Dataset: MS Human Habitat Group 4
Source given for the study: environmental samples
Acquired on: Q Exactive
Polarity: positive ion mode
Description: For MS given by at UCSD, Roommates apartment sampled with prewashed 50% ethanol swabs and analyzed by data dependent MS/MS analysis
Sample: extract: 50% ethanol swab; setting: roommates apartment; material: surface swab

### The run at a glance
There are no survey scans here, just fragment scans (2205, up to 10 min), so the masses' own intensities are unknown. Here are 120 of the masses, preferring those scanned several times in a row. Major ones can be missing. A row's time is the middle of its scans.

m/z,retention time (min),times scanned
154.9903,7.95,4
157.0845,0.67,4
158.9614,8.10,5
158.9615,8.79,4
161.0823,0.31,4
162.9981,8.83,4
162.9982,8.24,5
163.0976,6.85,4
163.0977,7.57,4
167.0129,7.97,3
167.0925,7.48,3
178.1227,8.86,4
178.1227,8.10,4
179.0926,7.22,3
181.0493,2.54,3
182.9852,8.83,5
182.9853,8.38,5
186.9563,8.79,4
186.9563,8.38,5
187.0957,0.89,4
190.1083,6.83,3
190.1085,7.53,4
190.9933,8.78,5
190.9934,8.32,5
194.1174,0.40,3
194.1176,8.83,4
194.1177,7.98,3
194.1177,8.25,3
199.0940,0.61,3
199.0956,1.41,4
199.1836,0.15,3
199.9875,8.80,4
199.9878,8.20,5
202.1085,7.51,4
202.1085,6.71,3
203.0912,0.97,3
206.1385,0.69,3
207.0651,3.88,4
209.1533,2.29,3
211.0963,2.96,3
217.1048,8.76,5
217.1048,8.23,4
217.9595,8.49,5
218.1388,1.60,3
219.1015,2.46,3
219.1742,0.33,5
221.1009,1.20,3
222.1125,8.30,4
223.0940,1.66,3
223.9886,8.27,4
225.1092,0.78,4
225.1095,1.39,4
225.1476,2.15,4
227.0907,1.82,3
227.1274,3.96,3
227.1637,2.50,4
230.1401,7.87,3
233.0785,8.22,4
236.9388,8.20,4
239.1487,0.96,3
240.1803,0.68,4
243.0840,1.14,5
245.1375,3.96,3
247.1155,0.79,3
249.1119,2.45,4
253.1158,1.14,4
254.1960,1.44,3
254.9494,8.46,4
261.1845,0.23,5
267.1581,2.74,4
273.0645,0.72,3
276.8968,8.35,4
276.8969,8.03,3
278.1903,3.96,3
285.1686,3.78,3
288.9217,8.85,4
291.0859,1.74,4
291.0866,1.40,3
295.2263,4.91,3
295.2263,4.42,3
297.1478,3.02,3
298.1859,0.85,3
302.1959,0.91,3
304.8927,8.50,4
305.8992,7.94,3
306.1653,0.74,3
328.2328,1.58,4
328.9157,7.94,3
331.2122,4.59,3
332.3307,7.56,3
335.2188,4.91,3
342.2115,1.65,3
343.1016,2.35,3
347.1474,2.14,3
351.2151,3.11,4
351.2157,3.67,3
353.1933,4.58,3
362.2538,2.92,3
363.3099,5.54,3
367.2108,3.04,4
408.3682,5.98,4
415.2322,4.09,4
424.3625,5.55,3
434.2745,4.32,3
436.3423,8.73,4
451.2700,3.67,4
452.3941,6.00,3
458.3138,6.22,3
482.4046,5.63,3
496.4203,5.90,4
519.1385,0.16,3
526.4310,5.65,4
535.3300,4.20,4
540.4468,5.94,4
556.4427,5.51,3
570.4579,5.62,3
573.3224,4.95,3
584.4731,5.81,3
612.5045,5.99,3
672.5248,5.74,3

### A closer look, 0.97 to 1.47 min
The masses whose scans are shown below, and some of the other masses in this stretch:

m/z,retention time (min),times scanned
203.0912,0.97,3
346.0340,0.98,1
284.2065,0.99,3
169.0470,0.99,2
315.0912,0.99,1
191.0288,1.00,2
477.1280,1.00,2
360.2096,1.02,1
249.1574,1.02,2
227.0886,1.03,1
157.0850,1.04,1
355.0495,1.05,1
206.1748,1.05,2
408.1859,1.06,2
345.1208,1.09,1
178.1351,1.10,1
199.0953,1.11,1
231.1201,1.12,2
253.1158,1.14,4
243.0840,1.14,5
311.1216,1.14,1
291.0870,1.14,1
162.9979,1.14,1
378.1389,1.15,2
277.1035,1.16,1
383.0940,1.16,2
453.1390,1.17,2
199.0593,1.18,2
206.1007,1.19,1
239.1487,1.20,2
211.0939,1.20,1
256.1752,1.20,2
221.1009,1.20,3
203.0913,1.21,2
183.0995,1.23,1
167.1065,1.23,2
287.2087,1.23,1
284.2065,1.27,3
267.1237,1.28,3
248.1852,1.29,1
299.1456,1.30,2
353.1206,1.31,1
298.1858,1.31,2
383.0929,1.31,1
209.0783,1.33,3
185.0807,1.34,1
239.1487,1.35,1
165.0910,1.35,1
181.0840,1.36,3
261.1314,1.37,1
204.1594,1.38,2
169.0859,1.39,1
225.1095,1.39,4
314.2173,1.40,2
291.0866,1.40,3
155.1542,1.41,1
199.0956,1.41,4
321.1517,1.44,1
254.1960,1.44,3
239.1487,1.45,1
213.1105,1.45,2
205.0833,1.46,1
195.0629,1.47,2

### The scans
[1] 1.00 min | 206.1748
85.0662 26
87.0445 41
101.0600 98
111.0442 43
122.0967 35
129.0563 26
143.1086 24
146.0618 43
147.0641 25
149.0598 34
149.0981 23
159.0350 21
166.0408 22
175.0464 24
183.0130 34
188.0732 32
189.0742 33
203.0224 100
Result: Tentative composition C10H24NO3+. Some main peaks are unassigned, so the spectrum may be mixed.

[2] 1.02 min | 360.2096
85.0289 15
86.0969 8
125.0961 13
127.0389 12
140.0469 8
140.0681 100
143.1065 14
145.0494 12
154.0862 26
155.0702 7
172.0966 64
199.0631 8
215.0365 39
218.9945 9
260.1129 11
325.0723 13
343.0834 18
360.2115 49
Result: By mass alone: 86.0969 C5H12N+, 85.0289 C4H5O2+. Formula: undetermined. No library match.

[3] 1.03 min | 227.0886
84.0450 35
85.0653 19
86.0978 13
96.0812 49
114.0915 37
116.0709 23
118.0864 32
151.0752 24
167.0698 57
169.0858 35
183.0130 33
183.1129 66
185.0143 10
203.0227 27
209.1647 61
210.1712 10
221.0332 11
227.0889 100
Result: By mass alone: 85.0653 C5H9O+. Formula: undetermined. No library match.

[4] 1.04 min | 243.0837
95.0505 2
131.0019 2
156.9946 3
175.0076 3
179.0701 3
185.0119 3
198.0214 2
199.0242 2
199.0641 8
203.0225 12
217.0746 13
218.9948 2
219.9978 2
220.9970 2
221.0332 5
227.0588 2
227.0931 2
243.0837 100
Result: The ion is C9H16NaO6+. This ion alone may not settle the call.

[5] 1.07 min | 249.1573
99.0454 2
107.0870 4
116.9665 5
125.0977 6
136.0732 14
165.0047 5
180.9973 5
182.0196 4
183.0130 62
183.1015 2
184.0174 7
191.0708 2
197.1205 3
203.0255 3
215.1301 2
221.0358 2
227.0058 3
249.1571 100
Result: The ion is C12H22N2NaO2+. A better scan would help confirm this.

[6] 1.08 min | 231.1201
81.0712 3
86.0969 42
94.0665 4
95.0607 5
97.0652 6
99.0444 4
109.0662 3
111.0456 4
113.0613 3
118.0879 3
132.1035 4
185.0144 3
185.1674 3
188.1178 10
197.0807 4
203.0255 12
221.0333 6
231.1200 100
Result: By mass alone: 95.0607 C5H7N2+. Formula: undetermined. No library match.

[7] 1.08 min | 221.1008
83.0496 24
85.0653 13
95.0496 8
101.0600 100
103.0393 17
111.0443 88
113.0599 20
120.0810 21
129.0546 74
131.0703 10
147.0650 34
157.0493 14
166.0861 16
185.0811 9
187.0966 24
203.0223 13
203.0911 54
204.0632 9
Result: Losses from the precursor: H2O to 203.0911. Ranked ion formulas (unconfirmed): C9H17O6+, score 0.87. Under C9H17O6+: peaks explained: 203.0911 C9H15O5+, 185.0811 C9H13O4+, 157.0493 C7H9O4+, 147.0650 C6H11O4+, 131.0703 C6H11O3+, 129.0546 C6H9O3+, 113.0599 C6H9O2+, 111.0443 C6H7O2+, 103.0393 C4H7O3+, 101.0600 C5H9O2+, 95.0496 C6H7O+, 85.0653 C5H9O+, 83.0496 C5H7O+. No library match.

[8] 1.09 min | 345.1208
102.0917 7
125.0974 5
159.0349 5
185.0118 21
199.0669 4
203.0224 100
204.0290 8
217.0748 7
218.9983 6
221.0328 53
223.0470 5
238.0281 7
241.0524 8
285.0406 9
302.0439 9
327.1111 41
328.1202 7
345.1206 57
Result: Losses from the precursor: H2O to 327.1111. Ranked ion formulas (unconfirmed): C14H22N2O6P+, score 0.77. The first would be C14H21N2O6P as [M+H]+. Under C14H22N2O6P+: assigned ions: 327.1111 C14H20N2O5P+, 221.0328 C6H10N2O5P+, 217.0748 C8H14N2O3P+, 203.0224 C6H8N2O4P+, 185.0118 C6H6N2O3P+, 102.0917 C5H12NO+. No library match.

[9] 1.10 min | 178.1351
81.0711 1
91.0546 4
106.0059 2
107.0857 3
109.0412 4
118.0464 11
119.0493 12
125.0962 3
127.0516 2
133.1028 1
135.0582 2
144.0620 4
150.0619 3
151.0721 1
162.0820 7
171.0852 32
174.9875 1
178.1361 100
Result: By mass alone: 107.0857 C8H11+, 91.0546 C7H7+. Formula: undetermined. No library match.

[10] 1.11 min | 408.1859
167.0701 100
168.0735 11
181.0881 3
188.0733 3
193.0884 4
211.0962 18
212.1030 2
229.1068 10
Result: Tentatively COc1cc(CC(O)CO)cc(OC)c1OC1OC(CO)C(O)C(O)C1O or a related isomer (C17H26O10, [M+NH4]+). Confidence 0.53.
Peak assignments:
  229.1068: C11H17O5+
  211.0962: C11H15O4+
  167.0701: C9H11O3+

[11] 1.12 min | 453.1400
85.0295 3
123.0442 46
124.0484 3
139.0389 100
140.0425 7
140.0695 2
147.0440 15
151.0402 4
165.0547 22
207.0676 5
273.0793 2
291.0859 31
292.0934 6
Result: Tentatively Catechin 7-O-glucopyranoside, OCC1OC(Oc2cc(O)c3c(c2)OC(c2ccc(O)c(O)c2)C(O)C3)C(O)C(O)C1O or a related isomer (C21H24O11, [M+H]+). Confidence 0.50. Likely class: Flavonoids.
Peak assignments:
  291.0859: C15H15O6+
  165.0547: C9H9O3+
  147.0440: C9H7O2+
  139.0389: C7H7O3+
  123.0442: C7H7O2+

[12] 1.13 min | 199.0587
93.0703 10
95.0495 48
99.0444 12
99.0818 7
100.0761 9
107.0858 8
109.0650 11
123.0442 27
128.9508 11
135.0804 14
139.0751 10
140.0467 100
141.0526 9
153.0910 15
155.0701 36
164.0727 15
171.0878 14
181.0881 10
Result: Tentatively Syringic acid, COc1cc(C(=O)O)cc(OC)c1O or a related isomer (C9H10O5, [M+H]+). Confidence 0.53. Likely class: Benzene and substituted derivatives.
Ranked candidates for C9H10O5 [M+H]+:
  Syringic acid, COc1cc(C(=O)O)cc(OC)c1O, p=33%
  3-Hydroxy-4,5-dimethoxybenzoic acid, COc1cc(C(=O)O)cc(O)c1OC, p=16%
  other, p=51%
Peak assignments:
  155.0701: C8H11O3+ (loss of CO2)
  140.0467: C7H8O3+•
  123.0442: C7H7O2+ (loss of C2H4O3)
  109.0650: C7H9O+ (loss of C2H2O4)
  99.0444: C5H7O2+
  95.0495: C6H7O+
  93.0703: C7H9+

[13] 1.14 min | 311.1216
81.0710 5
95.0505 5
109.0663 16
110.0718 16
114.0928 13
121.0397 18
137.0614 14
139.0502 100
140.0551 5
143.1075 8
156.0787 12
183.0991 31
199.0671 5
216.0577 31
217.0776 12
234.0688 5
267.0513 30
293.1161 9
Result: By mass alone: 143.1075 C8H15O2+, 139.0502 C6H7N2O2+. Formula: undetermined. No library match.

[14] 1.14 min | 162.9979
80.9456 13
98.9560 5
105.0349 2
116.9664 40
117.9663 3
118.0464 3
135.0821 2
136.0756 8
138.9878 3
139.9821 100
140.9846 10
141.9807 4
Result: Reads as inorganic or metal-containing ion. Confidence 0.80.

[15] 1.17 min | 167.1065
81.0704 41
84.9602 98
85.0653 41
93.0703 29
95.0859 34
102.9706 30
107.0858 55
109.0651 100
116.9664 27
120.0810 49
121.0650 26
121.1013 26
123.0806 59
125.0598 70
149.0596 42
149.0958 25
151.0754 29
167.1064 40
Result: Losses from the precursor: C3H6 to 125.0598, CH2O2 to 121.1013, C2H6O to 121.0650, C2H4O2 to 107.0858. By mass alone: 125.0598 C7H9O2+, 123.0806 C8H11O+, 121.1013 C9H13+, 121.0650 C8H9O+, 120.0810 C8H10N+, 109.0651 C7H9O+, 107.0858 C8H11+, 95.0859 C7H11+, 93.0703 C7H9+, 85.0653 C5H9O+, 81.0704 C6H9+. Formula: undetermined. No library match.

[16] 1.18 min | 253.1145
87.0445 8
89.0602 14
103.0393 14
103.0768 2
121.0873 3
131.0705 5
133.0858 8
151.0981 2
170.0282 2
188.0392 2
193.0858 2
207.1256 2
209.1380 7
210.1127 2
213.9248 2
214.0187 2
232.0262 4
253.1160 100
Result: By mass alone: 131.0705 C6H11O3+, 103.0393 C4H7O3+, 89.0602 C4H9O2+, 87.0445 C4H7O2+. Formula: undetermined. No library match.

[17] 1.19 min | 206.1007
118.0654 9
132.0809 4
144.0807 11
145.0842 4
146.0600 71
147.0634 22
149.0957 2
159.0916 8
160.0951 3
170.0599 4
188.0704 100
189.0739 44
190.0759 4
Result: Likely Tryptophan, NC(Cc1c[nH]c2ccccc12)C(=O)O (C11H12N2O2, [M+H]+). Confidence 0.77. Likely class: Indoles and derivatives. The selected precursor is its M+1 isotope peak.

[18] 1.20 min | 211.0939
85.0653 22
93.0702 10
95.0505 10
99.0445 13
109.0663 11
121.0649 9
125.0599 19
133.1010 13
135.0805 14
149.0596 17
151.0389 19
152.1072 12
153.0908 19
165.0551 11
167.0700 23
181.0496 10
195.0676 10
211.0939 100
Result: Tentative composition C9H16NaO4+. This spectrum alone may not be enough to confirm it.

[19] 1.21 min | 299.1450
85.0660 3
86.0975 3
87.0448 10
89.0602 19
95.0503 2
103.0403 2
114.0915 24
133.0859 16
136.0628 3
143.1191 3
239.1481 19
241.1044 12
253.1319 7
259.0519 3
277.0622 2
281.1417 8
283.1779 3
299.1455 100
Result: By mass alone: 89.0602 C4H9O2+, 87.0448 C4H7O2+. Formula: undetermined. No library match.

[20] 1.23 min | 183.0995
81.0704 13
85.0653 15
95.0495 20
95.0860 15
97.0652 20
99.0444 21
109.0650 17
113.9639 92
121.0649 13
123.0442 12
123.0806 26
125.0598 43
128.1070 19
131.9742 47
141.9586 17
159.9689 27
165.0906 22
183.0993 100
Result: Losses from the precursor: H2O to 165.0906. By mass alone: 125.0598 C7H9O2+, 123.0442 C7H7O2+, 109.0650 C7H9O+, 85.0653 C5H9O+. Formula: undetermined. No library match.

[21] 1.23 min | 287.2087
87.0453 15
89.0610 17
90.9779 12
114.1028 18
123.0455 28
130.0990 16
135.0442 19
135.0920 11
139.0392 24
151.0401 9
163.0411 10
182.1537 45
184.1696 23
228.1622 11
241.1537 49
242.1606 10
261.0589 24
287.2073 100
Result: By mass alone: 135.0920 C8H11N2+, 114.1028 C5H12N3+. Formula: undetermined. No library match.

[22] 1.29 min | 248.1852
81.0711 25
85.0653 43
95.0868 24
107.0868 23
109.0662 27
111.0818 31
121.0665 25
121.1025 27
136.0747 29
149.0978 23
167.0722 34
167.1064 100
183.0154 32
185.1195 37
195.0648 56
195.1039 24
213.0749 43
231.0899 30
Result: Tentative composition C12H26NO4+.

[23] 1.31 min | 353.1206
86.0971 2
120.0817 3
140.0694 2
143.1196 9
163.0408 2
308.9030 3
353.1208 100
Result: By mass alone: 120.0817 C8H10N+, 86.0971 C5H12N+. Formula: undetermined. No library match.

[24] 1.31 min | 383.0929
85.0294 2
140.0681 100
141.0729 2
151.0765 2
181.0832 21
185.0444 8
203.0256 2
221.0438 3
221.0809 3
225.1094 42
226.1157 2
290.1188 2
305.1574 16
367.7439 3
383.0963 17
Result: Tentative composition C15H20NaO10+. Some main peaks are unassigned, so the spectrum may be mixed.

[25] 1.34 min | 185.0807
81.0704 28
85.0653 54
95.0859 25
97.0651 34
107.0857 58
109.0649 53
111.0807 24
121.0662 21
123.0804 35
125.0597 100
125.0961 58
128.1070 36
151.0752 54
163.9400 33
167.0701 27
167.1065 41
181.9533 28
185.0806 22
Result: Likely formula C9H12O4 ([M+H]+, ion C9H13O4+). Confidence 0.75.
Peak assignments:
  185.0806: C9H13O4+ precursor
  167.0701: C9H11O3+ (loss of H2O)
  125.0597: C7H9O2+ (loss of C2H4O2)
  123.0804: C8H11O+ (loss of CH2O3)
  111.0807: C7H11O+ (loss of C2H2O3)
  109.0649: C7H9O+ (loss of C2H4O3)
  107.0857: C8H11+ (loss of CH2O4)
  97.0651: C6H9O+ (loss of C3H4O3)
  95.0859: C7H11+ (loss of C2H2O4)
  85.0653: C5H9O+
  81.0704: C6H9+

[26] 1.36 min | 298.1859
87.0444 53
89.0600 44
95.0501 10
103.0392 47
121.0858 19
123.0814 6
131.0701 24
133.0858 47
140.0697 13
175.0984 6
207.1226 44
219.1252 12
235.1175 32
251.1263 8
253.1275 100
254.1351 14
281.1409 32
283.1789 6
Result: Tentative composition C12H28NO7+. Confidence 0.59.
Peak assignments:
  253.1275: C10H21O7+ (loss of C2H7N)
  235.1175: C10H19O6+
  207.1226: C9H19O5+ (loss of C3H9NO2)
  131.0701: C6H11O3+
  123.0814: C8H11O+
  121.0858: C5H13O3+
  103.0392: C4H7O3+
  95.0501: C6H7O+
  89.0600: C4H9O2+
  87.0444: C4H7O2+

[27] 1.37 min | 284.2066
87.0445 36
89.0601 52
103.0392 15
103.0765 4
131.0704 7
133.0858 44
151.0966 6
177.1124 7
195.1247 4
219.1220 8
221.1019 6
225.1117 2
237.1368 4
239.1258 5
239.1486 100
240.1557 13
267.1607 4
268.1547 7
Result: Tentative composition C12H30NO6+. Confidence 0.63.
Ranked candidates for C12H26O6 [M+NH4]+:
  3,6,9,12,15-Pentaoxaheptadecan-1-ol, CCOCCOCCOCCOCCOCCO, p=18%
  CCOC(COCCOCCOCCO)OCC (in silico), p=3%
  other, p=79%
Peak assignments:
  239.1486: C10H23O6+ (loss of C2H7N)
  151.0966: C6H15O4+
  131.0704: C6H11O3+
  103.0392: C4H7O3+
  89.0601: C4H9O2+
  87.0445: C4H7O2+

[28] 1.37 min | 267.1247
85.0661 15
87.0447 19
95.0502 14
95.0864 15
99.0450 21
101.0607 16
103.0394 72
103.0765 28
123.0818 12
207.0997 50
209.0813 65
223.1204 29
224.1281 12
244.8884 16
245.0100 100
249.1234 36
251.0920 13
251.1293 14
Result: By mass alone: 103.0394 C4H7O3+, 99.0450 C5H7O2+, 95.0864 C7H11+, 87.0447 C4H7O2+. Formula: undetermined. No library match.

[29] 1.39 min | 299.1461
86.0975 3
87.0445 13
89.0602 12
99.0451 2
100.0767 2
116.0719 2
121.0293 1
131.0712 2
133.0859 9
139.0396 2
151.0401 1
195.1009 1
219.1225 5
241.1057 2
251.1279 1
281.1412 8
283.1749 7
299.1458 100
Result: By mass alone: 131.0712 C6H11O3+, 89.0602 C4H9O2+, 87.0445 C4H7O2+. Formula: undetermined. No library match.

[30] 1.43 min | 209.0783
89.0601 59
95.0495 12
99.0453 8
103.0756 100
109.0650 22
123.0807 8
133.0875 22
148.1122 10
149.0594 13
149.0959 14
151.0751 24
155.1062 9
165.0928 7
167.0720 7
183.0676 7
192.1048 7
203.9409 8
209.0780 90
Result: Likely formula C9H14O4 ([M+Na]+, ion C9H14NaO4+). This ion alone may not settle the call. Confidence 0.86.
Peak assignments:
  209.0780: C9H14NaO4+ precursor
  151.0751: C9H11O2+
  149.0594: C9H9O2+
  123.0807: C8H11O+ (loss of CH3NaO3)
  109.0650: C7H9O+
  103.0756: C5H11O2+
  95.0495: C6H7O+
  89.0601: C4H9O2+

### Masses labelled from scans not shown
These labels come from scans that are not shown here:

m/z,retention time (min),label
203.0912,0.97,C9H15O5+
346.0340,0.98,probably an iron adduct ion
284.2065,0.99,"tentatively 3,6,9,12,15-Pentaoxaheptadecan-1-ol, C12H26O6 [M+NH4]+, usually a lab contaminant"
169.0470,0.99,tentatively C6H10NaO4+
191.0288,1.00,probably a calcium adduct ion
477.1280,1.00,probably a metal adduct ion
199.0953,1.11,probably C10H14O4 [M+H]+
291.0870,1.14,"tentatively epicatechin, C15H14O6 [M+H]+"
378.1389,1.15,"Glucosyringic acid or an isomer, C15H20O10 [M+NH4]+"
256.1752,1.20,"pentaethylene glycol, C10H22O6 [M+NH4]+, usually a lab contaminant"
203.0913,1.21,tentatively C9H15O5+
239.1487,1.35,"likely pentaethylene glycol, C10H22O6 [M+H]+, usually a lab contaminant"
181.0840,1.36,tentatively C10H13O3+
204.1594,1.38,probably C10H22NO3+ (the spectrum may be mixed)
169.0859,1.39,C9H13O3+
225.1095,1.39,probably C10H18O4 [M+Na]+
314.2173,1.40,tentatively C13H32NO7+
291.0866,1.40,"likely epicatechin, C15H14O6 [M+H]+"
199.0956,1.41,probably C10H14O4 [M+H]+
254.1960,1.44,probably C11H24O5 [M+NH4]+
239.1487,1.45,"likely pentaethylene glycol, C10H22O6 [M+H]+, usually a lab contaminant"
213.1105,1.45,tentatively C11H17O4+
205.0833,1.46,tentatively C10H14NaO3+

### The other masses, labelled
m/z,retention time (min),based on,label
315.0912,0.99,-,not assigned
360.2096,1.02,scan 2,not assigned
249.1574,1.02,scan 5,probably C12H22N2NaO2+
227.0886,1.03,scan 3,not assigned
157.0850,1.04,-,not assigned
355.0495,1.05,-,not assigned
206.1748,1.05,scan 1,tentatively C10H24NO3+ (the spectrum may be mixed)
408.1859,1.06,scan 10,"tentatively COc1cc(CC(O)CO)cc(OC)c1OC1OC(CO)C(O)C(O)C1O or an isomer, C17H26O10 [M+NH4]+"
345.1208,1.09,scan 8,not assigned
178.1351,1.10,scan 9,not assigned
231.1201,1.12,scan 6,not assigned
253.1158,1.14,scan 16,not assigned
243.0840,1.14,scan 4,probably C9H16NaO6+
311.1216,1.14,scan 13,not assigned
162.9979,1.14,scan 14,probably an inorganic or metal-containing ion
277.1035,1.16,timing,"probably [M+K]+ of the molecule that gives 256.1752 (pentaethylene glycol), usually a lab contaminant"
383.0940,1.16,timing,probably [M+Na]+ of the molecule that gives 378.1389 (Glucosyringic acid or an isomer)
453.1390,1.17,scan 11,"tentatively Catechin 7-O-glucopyranoside or an isomer, C21H24O11 [M+H]+"
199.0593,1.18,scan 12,"tentatively Syringic acid or an isomer, C9H10O5 [M+H]+"
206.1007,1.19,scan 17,perhaps an isotope peak of C11H13N2O2+
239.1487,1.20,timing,"probably [M+H]+ of the molecule that gives 256.1752 (pentaethylene glycol), usually a lab contaminant"
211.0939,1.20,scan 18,tentatively C9H16NaO4+
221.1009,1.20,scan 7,not assigned
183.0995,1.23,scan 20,not assigned
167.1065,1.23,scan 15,not assigned
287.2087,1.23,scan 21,not assigned
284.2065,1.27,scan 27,tentatively C12H30NO6+
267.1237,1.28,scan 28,not assigned
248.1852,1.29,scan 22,tentatively C12H26NO4+
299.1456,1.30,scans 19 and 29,not assigned
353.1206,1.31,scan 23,not assigned
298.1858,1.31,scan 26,tentatively C12H28NO7+
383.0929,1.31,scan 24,tentatively C15H20NaO10+ (the spectrum may be mixed)
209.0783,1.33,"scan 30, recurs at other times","probably C9H14O4 [M+Na]+ (perhaps background, or a peak's tail)"
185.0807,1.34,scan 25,probably C9H12O4 [M+H]+
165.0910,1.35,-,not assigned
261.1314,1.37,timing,"probably [M+Na]+ of the molecule that gives 239.1487 (likely pentaethylene glycol), usually a lab contaminant"
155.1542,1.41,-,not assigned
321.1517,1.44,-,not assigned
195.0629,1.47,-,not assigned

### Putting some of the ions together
- At 1.15 min, 2 masses probably come from one molecule, Glucosyringic acid or an isomer (C15H20O10): 378.1389 [M+NH4]+ and 383.0940 [M+Na]+.
- At 1.20 min, 3 masses probably come from one molecule, pentaethylene glycol (C10H22O6), usually a lab contaminant: 256.1752 [M+NH4]+, 239.1487 [M+H]+ and 277.1035 [M+K]+.
- At 1.35 min, 2 masses probably come from one molecule, likely pentaethylene glycol (C10H22O6), usually a lab contaminant: 239.1487 [M+H]+ and 261.1314 [M+Na]+.